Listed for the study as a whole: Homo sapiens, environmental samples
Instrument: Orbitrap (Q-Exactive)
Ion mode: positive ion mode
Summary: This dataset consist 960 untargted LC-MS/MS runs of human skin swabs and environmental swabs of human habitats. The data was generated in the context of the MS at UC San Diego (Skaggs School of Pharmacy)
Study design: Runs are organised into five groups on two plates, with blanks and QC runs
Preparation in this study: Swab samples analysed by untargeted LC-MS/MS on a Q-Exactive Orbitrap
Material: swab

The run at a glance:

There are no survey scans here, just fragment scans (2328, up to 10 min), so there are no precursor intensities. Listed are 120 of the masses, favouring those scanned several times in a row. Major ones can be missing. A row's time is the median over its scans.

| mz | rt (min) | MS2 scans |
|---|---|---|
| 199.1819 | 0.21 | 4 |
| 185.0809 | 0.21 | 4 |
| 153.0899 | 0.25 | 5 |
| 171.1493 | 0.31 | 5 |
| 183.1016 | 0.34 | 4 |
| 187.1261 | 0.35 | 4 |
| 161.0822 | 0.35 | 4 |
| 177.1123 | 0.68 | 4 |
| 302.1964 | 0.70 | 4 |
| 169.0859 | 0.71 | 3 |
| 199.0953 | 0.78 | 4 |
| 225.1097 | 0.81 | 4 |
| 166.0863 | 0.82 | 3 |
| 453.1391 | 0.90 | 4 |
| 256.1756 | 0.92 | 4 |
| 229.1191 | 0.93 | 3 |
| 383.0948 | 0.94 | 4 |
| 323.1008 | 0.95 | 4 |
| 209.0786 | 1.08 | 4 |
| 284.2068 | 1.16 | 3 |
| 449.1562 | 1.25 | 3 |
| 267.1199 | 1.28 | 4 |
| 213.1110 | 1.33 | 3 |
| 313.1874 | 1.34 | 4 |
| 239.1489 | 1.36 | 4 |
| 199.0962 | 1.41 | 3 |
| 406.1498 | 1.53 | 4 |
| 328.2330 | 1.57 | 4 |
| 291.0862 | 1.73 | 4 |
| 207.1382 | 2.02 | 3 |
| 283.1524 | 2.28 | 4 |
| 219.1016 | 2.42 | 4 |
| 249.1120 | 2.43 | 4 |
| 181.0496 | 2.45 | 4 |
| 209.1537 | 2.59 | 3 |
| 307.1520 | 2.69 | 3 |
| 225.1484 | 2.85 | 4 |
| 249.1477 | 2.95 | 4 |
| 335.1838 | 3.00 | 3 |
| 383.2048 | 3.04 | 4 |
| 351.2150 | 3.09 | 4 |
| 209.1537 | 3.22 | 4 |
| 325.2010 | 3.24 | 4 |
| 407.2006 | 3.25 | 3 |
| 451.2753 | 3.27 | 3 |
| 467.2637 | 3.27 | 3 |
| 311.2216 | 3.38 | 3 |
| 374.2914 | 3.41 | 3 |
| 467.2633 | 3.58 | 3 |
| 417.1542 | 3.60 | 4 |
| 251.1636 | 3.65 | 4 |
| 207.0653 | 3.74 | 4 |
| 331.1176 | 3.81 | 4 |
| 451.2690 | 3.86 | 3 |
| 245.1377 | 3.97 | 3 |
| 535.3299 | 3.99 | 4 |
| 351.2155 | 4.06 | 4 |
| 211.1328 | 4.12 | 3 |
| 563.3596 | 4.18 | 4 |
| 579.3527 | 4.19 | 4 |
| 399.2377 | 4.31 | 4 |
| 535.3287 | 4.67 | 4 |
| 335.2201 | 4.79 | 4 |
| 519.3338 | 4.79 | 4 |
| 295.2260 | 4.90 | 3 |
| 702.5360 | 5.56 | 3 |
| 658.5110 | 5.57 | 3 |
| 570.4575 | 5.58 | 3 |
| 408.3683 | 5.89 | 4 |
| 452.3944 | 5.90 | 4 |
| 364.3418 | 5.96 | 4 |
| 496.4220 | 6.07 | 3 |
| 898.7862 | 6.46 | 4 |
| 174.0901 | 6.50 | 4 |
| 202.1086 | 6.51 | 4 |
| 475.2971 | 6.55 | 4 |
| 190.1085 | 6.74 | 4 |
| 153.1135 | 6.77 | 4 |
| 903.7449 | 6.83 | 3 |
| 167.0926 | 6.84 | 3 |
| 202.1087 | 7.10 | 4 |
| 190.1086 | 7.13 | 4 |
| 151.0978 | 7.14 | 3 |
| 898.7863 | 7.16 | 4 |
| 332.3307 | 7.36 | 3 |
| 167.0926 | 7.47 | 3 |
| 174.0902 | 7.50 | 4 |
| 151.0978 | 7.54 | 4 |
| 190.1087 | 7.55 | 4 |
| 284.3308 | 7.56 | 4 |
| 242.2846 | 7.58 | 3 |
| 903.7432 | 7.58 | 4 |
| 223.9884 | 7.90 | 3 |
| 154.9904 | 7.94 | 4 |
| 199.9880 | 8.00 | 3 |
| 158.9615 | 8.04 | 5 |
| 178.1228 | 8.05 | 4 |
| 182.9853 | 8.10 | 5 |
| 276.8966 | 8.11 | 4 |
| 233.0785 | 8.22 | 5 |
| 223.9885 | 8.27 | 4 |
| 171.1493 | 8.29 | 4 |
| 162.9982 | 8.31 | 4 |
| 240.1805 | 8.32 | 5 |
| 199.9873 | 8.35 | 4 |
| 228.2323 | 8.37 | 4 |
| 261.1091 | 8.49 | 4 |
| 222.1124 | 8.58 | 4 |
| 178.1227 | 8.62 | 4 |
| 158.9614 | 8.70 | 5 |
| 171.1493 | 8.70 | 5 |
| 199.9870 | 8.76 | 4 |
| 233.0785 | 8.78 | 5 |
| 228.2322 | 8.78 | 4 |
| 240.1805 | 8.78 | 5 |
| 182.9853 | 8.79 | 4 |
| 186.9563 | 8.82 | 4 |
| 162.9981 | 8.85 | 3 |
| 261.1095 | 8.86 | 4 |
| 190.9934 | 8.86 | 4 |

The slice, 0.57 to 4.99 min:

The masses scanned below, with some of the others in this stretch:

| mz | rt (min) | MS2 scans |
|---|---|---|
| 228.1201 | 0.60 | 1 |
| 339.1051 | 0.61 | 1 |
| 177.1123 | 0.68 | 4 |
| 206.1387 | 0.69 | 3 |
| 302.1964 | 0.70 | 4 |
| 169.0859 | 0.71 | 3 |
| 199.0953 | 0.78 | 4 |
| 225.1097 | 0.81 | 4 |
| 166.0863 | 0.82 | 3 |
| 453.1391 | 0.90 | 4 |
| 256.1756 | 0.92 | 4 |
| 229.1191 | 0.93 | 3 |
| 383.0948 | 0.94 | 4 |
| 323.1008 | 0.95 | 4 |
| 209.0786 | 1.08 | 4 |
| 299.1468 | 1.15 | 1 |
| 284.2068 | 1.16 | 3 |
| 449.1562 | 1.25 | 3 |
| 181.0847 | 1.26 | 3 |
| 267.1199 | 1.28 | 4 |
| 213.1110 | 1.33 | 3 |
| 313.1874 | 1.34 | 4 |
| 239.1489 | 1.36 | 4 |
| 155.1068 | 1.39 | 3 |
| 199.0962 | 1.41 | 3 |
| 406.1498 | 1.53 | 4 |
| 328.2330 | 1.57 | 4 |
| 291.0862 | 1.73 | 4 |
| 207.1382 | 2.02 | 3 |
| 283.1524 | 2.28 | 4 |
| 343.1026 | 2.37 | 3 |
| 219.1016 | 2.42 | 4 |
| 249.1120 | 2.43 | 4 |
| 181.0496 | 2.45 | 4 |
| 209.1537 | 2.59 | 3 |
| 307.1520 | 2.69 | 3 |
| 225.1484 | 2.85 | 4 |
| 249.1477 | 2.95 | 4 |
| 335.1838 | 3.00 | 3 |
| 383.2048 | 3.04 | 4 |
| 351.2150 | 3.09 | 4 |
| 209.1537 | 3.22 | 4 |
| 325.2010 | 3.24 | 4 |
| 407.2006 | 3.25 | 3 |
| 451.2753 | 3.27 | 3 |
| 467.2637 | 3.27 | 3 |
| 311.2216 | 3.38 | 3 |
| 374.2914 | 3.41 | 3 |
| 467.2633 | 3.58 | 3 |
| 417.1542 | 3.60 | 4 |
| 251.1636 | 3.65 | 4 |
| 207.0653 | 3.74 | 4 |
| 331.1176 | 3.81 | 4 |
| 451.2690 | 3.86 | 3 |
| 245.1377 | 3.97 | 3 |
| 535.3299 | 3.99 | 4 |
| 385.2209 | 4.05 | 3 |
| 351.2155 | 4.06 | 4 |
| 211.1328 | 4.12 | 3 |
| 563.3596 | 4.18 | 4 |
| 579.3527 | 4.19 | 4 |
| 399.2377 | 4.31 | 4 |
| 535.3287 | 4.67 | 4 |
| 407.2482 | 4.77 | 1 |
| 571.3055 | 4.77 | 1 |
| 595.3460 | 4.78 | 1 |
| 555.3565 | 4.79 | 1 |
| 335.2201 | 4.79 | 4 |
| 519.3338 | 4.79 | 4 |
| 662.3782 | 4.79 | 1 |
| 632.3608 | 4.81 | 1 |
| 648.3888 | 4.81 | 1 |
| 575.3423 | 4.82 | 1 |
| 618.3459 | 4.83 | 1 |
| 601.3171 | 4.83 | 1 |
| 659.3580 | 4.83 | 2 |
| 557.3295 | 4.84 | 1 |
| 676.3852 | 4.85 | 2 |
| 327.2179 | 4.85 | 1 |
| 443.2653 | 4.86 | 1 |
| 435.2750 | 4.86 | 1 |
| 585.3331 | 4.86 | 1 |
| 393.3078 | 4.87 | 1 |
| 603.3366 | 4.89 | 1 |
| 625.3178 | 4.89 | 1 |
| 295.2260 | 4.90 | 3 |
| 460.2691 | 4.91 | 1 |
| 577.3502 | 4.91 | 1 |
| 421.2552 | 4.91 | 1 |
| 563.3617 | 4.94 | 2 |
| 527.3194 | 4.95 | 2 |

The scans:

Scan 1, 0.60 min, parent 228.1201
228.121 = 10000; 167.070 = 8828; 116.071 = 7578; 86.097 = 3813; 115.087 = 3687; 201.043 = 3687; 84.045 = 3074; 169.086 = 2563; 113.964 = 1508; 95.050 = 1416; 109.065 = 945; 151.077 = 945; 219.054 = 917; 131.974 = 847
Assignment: Best ion formula, uncertain: C9H19NNaO4+. This ion alone may not settle the call.

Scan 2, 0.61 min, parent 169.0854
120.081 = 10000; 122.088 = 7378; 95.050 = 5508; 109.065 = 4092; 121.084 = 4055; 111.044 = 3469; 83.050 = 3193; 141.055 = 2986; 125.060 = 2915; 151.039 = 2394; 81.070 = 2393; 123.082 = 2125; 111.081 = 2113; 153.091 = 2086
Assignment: Neutral losses: C2H4 to 141.055, C2H4O2 to 109.065. Fragments with one fitting formula: 125.060 C7H9O2+, 120.081 C8H10N+, 111.081 C7H11O+, 111.044 C6H7O2+, 109.065 C7H9O+, 95.050 C6H7O+, 83.050 C5H7O+, 81.070 C6H9+.

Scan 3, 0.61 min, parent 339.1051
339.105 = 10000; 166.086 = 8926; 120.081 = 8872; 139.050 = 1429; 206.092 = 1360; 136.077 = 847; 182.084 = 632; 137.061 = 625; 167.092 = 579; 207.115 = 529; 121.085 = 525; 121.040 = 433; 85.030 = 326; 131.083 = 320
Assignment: Fragments with one fitting formula: 139.050 C6H7N2O2+, 120.081 C8H10N+.

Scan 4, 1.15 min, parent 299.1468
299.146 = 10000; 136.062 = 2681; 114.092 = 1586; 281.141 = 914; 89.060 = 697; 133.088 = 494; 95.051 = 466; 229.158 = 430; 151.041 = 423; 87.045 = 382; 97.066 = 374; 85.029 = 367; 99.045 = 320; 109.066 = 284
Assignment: Best ion formula, uncertain: C13H24NaO6+. This scan alone may not settle the call.

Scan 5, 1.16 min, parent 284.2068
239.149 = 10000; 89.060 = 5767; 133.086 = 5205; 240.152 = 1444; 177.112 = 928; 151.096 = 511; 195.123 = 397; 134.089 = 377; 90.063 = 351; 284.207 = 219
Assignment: Tentatively 3,6,9,12,15-Pentaoxaheptadecan-1-ol, CCOCCOCCOCCOCCOCCO (C12H26O6, [M+NH4]+). Confidence 0.55. Likely class: Organooxygen compounds.
Peak assignments: 284.207 precursor; 239.149 C10H23O6+ (C2H7N lost); 151.096 C6H15O4+; 133.086 C6H13O3+; 89.060 C4H9O2+
Structure candidates for C12H26O6 [M+NH4]+, most likely first: 3,6,9,12,15-Pentaoxaheptadecan-1-ol, CCOCCOCCOCCOCCOCCO: 0.55; not listed: 0.45

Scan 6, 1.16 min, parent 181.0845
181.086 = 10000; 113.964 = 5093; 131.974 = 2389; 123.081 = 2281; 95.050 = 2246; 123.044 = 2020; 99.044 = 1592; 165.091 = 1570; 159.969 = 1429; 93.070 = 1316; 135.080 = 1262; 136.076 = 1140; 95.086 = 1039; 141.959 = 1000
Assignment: Fragments with one fitting formula: 123.044 C7H7O2+, 99.044 C5H7O2+, 95.086 C7H11+, 95.050 C6H7O+, 93.070 C7H9+.

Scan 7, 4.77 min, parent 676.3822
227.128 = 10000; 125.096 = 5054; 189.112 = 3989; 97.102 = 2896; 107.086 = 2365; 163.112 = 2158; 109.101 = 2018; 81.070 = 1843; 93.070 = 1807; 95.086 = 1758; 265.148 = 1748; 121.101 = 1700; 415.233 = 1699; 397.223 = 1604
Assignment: Fragments with one fitting formula: 121.101 C9H13+, 109.101 C8H13+, 107.086 C8H11+, 97.102 C7H13+, 95.086 C7H11+, 93.070 C7H9+, 81.070 C6H9+.

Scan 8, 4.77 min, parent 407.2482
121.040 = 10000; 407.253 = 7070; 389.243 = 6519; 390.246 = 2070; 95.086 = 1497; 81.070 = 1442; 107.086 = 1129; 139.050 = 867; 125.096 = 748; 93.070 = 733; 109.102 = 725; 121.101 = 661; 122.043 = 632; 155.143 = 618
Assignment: Fragments with one fitting formula: 139.050 C6H7N2O2+, 121.101 C9H13+, 109.102 C8H13+, 107.086 C8H11+, 95.086 C7H11+, 93.070 C7H9+, 81.070 C6H9+.

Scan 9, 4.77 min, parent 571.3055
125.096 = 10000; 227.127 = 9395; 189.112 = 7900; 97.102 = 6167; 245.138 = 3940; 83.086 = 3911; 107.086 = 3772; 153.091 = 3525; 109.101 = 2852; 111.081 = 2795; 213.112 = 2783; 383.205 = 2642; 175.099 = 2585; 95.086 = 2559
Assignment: Fragments with one fitting formula: 111.081 C7H11O+, 109.101 C8H13+, 107.086 C8H11+, 97.102 C7H13+, 95.086 C7H11+, 83.086 C6H11+. Ranked ion formulas (unconfirmed): C28H47N2O8S+, score 0.09.

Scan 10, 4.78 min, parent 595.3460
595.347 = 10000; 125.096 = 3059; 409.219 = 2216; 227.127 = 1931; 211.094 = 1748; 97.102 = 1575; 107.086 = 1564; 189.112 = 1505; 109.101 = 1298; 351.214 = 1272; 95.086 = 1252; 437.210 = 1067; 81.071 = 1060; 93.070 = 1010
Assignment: Best ion formula, uncertain: C30H52NaO10+.
Peak assignments: 595.347 precursor; 409.219 C20H34NaO7+; 351.214 C18H32NaO5+; 227.127 C12H19O4+; 211.094 C9H16NaO4+; 189.112 C9H17O4+; 109.101 C8H13+; 107.086 C8H11+; 97.102 C7H13+; 95.086 C7H11+; 93.070 C7H9+; 81.071 C6H9+

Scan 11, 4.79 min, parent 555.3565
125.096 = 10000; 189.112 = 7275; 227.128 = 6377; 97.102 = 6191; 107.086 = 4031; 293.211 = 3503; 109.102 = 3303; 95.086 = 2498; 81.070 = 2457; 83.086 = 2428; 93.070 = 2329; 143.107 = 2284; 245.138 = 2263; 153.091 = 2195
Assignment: Fragments with one fitting formula: 109.102 C8H13+, 107.086 C8H11+, 97.102 C7H13+, 95.086 C7H11+, 93.070 C7H9+, 83.086 C6H11+, 81.070 C6H9+.

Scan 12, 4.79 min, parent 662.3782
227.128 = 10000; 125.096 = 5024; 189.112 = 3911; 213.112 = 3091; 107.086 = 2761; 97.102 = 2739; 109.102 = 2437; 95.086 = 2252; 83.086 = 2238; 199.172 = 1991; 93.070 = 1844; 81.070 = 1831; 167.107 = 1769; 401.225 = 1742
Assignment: Best ion formula, uncertain: C32H56NO13+. This scan alone may not settle the call. Confidence 0.74.
Peak assignments: 227.128 C12H19O4+; 213.112 C11H17O4+; 189.112 C9H17O4+; 167.107 C10H15O2+; 109.102 C8H13+; 107.086 C8H11+; 97.102 C7H13+; 95.086 C7H11+; 93.070 C7H9+; 83.086 C6H11+; 81.070 C6H9+

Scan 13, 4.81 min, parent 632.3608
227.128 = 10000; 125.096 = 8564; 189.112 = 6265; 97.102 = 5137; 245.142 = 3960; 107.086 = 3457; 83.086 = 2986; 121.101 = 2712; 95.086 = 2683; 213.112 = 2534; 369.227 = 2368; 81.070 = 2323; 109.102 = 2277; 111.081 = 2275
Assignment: Fragments with one fitting formula: 121.101 C9H13+, 111.081 C7H11O+, 109.102 C8H13+, 107.086 C8H11+, 97.102 C7H13+, 95.086 C7H11+, 83.086 C6H11+, 81.070 C6H9+. Ranked ion formulas (unconfirmed): C31H54NO12+, score 0.12; C35H54NO7S+, score 0.11.

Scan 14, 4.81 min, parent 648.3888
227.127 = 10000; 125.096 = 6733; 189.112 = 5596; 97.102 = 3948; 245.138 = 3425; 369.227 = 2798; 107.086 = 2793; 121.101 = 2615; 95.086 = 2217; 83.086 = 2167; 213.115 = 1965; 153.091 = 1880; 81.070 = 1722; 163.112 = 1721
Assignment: Fragments with one fitting formula: 121.101 C9H13+, 107.086 C8H11+, 97.102 C7H13+, 95.086 C7H11+, 83.086 C6H11+, 81.070 C6H9+.

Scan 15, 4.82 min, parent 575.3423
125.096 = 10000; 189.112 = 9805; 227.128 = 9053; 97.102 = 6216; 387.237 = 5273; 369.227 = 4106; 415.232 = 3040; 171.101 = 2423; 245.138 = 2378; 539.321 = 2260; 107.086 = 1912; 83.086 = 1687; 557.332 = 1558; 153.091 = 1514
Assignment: Best ion formula, uncertain: C29H51O11+.
Peak assignments: 557.332 C29H49O10+ (H2O lost); 539.321 C29H47O9+ (2 H2O lost); 415.232 C21H35O8+; 387.237 C20H35O7+; 369.227 C20H33O6+; 245.138 C12H21O5+; 227.128 C12H19O4+; 189.112 C9H17O4+; 171.101 C9H15O3+; 153.091 C9H13O2+; 107.086 C8H11+; 97.102 C7H13+; 83.086 C6H11+

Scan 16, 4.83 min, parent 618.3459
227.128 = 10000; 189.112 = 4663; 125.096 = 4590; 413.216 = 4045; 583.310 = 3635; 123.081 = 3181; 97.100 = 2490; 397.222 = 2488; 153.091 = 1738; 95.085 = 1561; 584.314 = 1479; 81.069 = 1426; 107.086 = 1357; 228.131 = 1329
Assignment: Neutral losses: H2O + NH3 to 583.310. Fragments with one fitting formula: 107.086 C8H11+, 81.069 C6H9+.

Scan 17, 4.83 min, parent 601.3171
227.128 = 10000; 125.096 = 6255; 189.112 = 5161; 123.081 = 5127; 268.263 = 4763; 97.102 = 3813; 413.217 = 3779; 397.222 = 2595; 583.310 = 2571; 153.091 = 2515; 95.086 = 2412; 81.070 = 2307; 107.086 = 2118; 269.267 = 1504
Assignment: Fragments with one fitting formula: 107.086 C8H11+, 97.102 C7H13+, 95.086 C7H11+, 81.070 C6H9+.

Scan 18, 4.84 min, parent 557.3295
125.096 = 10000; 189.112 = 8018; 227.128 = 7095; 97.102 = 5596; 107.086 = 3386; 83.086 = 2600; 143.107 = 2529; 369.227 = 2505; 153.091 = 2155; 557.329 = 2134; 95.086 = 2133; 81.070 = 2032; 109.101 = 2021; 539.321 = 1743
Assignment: Neutral losses: H2O to 539.321. Fragments with one fitting formula: 109.101 C8H13+, 107.086 C8H11+, 97.102 C7H13+, 95.086 C7H11+, 83.086 C6H11+, 81.070 C6H9+. Ranked ion formulas (unconfirmed): C29H49O10+, score 0.42.

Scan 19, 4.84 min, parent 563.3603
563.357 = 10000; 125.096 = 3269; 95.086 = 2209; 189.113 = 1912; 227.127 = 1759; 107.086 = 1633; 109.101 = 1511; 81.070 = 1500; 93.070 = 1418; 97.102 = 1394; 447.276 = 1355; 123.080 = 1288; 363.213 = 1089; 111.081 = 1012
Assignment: Fragments with one fitting formula: 111.081 C7H11O+, 109.101 C8H13+, 107.086 C8H11+, 97.102 C7H13+, 95.086 C7H11+, 93.070 C7H9+, 81.070 C6H9+.

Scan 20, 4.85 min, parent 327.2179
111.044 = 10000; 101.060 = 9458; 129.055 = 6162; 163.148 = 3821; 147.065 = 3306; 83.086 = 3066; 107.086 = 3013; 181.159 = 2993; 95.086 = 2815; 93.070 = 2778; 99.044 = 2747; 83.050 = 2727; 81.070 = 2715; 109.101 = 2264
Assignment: Best ion formula, uncertain: C18H31O5+. Confidence 0.85.
Peak assignments: 181.159 C12H21O+; 163.148 C12H19+; 147.065 C6H11O4+; 129.055 C6H9O3+; 111.044 C6H7O2+; 109.101 C8H13+; 107.086 C8H11+; 101.060 C5H9O2+; 99.044 C5H7O2+; 95.086 C7H11+; 93.070 C7H9+; 83.086 C6H11+; 83.050 C5H7O+; 81.070 C6H9+

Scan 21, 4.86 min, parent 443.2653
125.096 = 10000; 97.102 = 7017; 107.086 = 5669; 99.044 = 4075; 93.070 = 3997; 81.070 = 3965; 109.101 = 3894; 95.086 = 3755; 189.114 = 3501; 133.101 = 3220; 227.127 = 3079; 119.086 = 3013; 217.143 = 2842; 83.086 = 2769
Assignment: Best ion formula, uncertain: C23H39O8+. This scan alone may not settle the call. Confidence 0.89.
Peak assignments: 227.127 C12H19O4+; 217.143 C11H21O4+; 133.101 C10H13+; 119.086 C9H11+; 109.101 C8H13+; 107.086 C8H11+; 99.044 C5H7O2+; 97.102 C7H13+; 95.086 C7H11+; 93.070 C7H9+; 83.086 C6H11+; 81.070 C6H9+

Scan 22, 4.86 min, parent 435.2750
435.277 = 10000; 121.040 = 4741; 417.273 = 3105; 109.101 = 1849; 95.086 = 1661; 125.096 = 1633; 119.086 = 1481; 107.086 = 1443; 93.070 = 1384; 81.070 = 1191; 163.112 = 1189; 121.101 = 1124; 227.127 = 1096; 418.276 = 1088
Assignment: The ion is C25H39O6+. This scan alone may not settle the call. Confidence 0.94.
Peak assignments: 435.277 precursor; 227.127 C12H19O4+; 163.112 C11H15O+; 121.101 C9H13+; 119.086 C9H11+; 109.101 C8H13+; 107.086 C8H11+; 95.086 C7H11+; 93.070 C7H9+; 81.070 C6H9+

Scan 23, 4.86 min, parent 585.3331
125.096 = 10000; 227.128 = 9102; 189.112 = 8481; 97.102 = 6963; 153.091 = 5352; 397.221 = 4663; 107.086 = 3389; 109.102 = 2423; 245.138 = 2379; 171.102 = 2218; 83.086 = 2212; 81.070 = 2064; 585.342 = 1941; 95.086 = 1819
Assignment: Fragments with one fitting formula: 109.102 C8H13+, 107.086 C8H11+, 97.102 C7H13+, 95.086 C7H11+, 83.086 C6H11+, 81.070 C6H9+.

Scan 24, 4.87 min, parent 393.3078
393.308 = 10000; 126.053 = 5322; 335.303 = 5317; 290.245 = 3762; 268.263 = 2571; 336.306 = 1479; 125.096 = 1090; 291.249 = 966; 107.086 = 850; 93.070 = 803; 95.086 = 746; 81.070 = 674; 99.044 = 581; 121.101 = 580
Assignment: Best ion formula, uncertain: C21H42N2NaO3+. This ion alone may not settle the call. Confidence 0.63.
Peak assignments: 393.308 precursor; 335.303 C19H40N2NaO+ (C2H2O2 lost); 290.245 C17H33NNaO+; 268.263 C17H34NO+; 126.053 C4H9NNaO2+; 121.101 C9H13+; 107.086 C8H11+; 99.044 C5H7O2+; 95.086 C7H11+; 93.070 C7H9+; 81.070 C6H9+

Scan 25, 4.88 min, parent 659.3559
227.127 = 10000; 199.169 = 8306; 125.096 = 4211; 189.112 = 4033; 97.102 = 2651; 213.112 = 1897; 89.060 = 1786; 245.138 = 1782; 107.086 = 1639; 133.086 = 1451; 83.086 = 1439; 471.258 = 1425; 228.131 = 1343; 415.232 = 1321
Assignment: Fragments with one fitting formula: 107.086 C8H11+, 97.102 C7H13+, 89.060 C4H9O2+, 83.086 C6H11+. Ranked ion formulas (unconfirmed): C40H51O8+, score 0.15.

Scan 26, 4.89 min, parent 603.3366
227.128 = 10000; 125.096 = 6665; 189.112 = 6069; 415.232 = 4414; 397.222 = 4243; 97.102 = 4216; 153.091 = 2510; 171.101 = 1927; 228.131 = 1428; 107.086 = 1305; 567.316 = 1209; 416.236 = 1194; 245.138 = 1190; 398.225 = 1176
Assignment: Best ion formula, uncertain: C30H51O12+.
Peak assignments: 567.316 C30H47O10+ (2 H2O lost); 415.232 C21H35O8+; 397.222 C21H33O7+; 245.138 C12H21O5+; 227.128 C12H19O4+; 189.112 C9H17O4+; 171.101 C9H15O3+; 153.091 C9H13O2+; 107.086 C8H11+; 97.102 C7H13+

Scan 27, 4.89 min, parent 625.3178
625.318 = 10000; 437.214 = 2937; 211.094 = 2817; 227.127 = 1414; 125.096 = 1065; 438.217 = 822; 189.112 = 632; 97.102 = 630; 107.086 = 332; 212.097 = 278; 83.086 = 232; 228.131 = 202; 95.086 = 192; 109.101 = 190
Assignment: Best ion formula, uncertain: C30H50NaO12+.
Peak assignments: 625.318 precursor; 437.214 C21H34NaO8+; 227.127 C12H19O4+; 211.094 C9H16NaO4+; 189.112 C9H17O4+; 109.101 C8H13+; 107.086 C8H11+; 97.102 C7H13+; 95.086 C7H11+; 83.086 C6H11+

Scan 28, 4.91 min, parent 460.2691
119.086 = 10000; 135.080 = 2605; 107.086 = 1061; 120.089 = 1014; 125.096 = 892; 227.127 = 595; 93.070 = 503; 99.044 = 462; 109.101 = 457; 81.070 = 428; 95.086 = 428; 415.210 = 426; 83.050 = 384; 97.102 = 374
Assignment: Best ion formula, uncertain: C25H35N5NaO2+. This scan alone may not settle the call. Confidence 0.83.
Peak assignments: 415.210 C23H28N4NaO2+ (C2H7N lost); 227.127 C11H16N4Na+; 119.086 C9H11+; 109.101 C8H13+; 107.086 C8H11+; 99.044 C5H7O2+; 95.086 C7H11+; 93.070 C7H9+; 81.070 C6H9+

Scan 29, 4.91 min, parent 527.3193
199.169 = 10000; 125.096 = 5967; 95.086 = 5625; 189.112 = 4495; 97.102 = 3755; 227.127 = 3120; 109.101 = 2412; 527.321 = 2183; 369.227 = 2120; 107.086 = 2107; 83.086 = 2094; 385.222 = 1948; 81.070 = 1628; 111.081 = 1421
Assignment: Fragments with one fitting formula: 111.081 C7H11O+, 109.101 C8H13+, 107.086 C8H11+, 97.102 C7H13+, 95.086 C7H11+, 83.086 C6H11+, 81.070 C6H9+. Ranked ion formulas (unconfirmed): C28H47O9+, score 0.29.

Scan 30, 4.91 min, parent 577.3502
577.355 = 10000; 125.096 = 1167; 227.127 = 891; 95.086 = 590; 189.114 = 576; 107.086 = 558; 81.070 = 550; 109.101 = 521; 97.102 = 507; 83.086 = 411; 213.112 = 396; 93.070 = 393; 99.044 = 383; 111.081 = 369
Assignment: Fragments with one fitting formula: 111.081 C7H11O+, 109.101 C8H13+, 107.086 C8H11+, 99.044 C5H7O2+, 97.102 C7H13+, 95.086 C7H11+, 93.070 C7H9+, 83.086 C6H11+, 81.070 C6H9+.

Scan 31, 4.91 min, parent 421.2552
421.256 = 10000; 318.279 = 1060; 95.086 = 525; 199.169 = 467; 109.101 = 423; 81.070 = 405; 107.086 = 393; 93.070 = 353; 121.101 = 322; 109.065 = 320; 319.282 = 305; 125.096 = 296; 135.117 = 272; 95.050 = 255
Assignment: Best ion formula, uncertain: C22H38NaO6+. This ion alone may not settle the call. Confidence 0.76.
Peak assignments: 421.256 precursor; 199.169 C12H23O2+; 135.117 C10H15+; 121.101 C9H13+; 109.101 C8H13+; 109.065 C7H9O+; 107.086 C8H11+; 95.086 C7H11+; 95.050 C6H7O+; 93.070 C7H9+; 81.070 C6H9+

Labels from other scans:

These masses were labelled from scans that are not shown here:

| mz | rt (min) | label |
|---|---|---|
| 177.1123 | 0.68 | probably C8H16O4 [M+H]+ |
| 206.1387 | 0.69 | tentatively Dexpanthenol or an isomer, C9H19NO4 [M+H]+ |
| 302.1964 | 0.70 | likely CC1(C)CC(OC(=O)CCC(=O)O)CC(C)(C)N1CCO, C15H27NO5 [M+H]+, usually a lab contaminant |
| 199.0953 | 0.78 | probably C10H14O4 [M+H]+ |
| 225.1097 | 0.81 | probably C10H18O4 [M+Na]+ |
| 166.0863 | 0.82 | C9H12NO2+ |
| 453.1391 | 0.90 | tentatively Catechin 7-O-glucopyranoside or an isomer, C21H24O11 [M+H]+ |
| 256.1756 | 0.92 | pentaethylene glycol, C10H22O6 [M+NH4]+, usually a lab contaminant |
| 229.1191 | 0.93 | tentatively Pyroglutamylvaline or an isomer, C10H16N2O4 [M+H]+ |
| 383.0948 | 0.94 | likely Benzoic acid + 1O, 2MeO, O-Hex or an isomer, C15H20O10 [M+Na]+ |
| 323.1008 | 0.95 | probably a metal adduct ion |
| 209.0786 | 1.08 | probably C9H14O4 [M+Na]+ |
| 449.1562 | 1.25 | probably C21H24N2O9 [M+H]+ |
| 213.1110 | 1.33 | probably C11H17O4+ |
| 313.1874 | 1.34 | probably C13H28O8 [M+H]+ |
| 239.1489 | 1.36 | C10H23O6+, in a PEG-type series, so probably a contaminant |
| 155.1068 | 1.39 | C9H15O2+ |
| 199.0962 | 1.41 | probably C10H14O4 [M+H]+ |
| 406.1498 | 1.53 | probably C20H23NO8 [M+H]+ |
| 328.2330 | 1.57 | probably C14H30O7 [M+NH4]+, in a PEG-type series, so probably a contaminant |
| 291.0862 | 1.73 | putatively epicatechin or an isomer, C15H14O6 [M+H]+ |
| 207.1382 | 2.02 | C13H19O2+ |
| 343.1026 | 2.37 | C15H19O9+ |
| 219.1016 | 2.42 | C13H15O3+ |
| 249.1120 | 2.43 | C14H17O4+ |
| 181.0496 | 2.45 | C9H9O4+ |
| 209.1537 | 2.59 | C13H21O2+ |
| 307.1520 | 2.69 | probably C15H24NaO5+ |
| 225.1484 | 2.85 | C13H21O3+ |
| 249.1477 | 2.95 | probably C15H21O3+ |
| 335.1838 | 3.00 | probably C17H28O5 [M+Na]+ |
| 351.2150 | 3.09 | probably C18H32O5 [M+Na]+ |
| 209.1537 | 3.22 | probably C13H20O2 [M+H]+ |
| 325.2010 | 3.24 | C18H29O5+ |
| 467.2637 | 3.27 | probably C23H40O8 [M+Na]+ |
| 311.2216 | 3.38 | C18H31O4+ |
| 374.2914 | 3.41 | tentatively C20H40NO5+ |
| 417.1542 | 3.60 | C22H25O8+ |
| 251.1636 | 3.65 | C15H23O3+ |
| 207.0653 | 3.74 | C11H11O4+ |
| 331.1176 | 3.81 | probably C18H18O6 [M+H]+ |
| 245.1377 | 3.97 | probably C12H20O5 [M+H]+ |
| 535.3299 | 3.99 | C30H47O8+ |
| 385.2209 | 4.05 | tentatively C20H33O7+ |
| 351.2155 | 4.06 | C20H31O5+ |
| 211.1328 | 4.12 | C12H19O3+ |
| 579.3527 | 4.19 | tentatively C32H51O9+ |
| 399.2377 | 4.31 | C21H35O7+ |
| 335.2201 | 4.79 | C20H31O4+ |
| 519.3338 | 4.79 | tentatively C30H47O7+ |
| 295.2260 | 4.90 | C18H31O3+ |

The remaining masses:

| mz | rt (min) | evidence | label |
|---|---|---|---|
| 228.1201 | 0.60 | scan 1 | tentatively C9H19NNaO4+ |
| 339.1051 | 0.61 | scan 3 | not assigned |
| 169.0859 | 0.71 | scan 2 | not assigned |
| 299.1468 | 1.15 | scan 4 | tentatively C13H24NaO6+ |
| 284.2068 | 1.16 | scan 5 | tentatively 3,6,9,12,15-Pentaoxaheptadecan-1-ol, C12H26O6 [M+NH4]+, usually a lab contaminant |
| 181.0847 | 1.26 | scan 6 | not assigned |
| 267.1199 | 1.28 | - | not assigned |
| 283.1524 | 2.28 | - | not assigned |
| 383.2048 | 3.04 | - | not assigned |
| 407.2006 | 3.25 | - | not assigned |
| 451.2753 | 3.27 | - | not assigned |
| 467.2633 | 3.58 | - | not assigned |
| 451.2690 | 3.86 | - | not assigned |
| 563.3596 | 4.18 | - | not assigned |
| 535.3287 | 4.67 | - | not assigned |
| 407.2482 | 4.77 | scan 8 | not assigned |
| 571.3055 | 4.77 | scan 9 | not assigned |
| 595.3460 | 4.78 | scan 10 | tentatively C30H52NaO10+ |
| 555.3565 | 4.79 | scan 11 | not assigned |
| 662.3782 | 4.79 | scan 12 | tentatively C32H56NO13+ |
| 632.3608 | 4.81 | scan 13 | not assigned |
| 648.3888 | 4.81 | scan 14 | not assigned |
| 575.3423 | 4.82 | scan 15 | tentatively C29H51O11+ |
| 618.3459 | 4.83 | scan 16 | not assigned |
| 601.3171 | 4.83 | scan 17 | not assigned |
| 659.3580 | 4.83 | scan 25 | not assigned |
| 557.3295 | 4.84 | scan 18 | not assigned |
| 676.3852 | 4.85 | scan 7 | not assigned |
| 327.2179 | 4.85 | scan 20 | tentatively C18H31O5+ |
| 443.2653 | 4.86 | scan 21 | tentatively C23H39O8+ |
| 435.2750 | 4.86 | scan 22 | probably C25H39O6+ |
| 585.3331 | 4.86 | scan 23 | not assigned |
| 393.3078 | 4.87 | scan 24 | tentatively C21H42N2NaO3+ |
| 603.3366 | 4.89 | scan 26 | tentatively C30H51O12+ |
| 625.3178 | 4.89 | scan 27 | tentatively C30H50NaO12+ |
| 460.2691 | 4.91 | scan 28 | tentatively C25H35N5NaO2+ |
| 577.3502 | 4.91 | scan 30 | not assigned |
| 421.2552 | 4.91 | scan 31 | tentatively C22H38NaO6+ |
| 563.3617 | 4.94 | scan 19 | not assigned |
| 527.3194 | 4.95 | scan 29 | not assigned |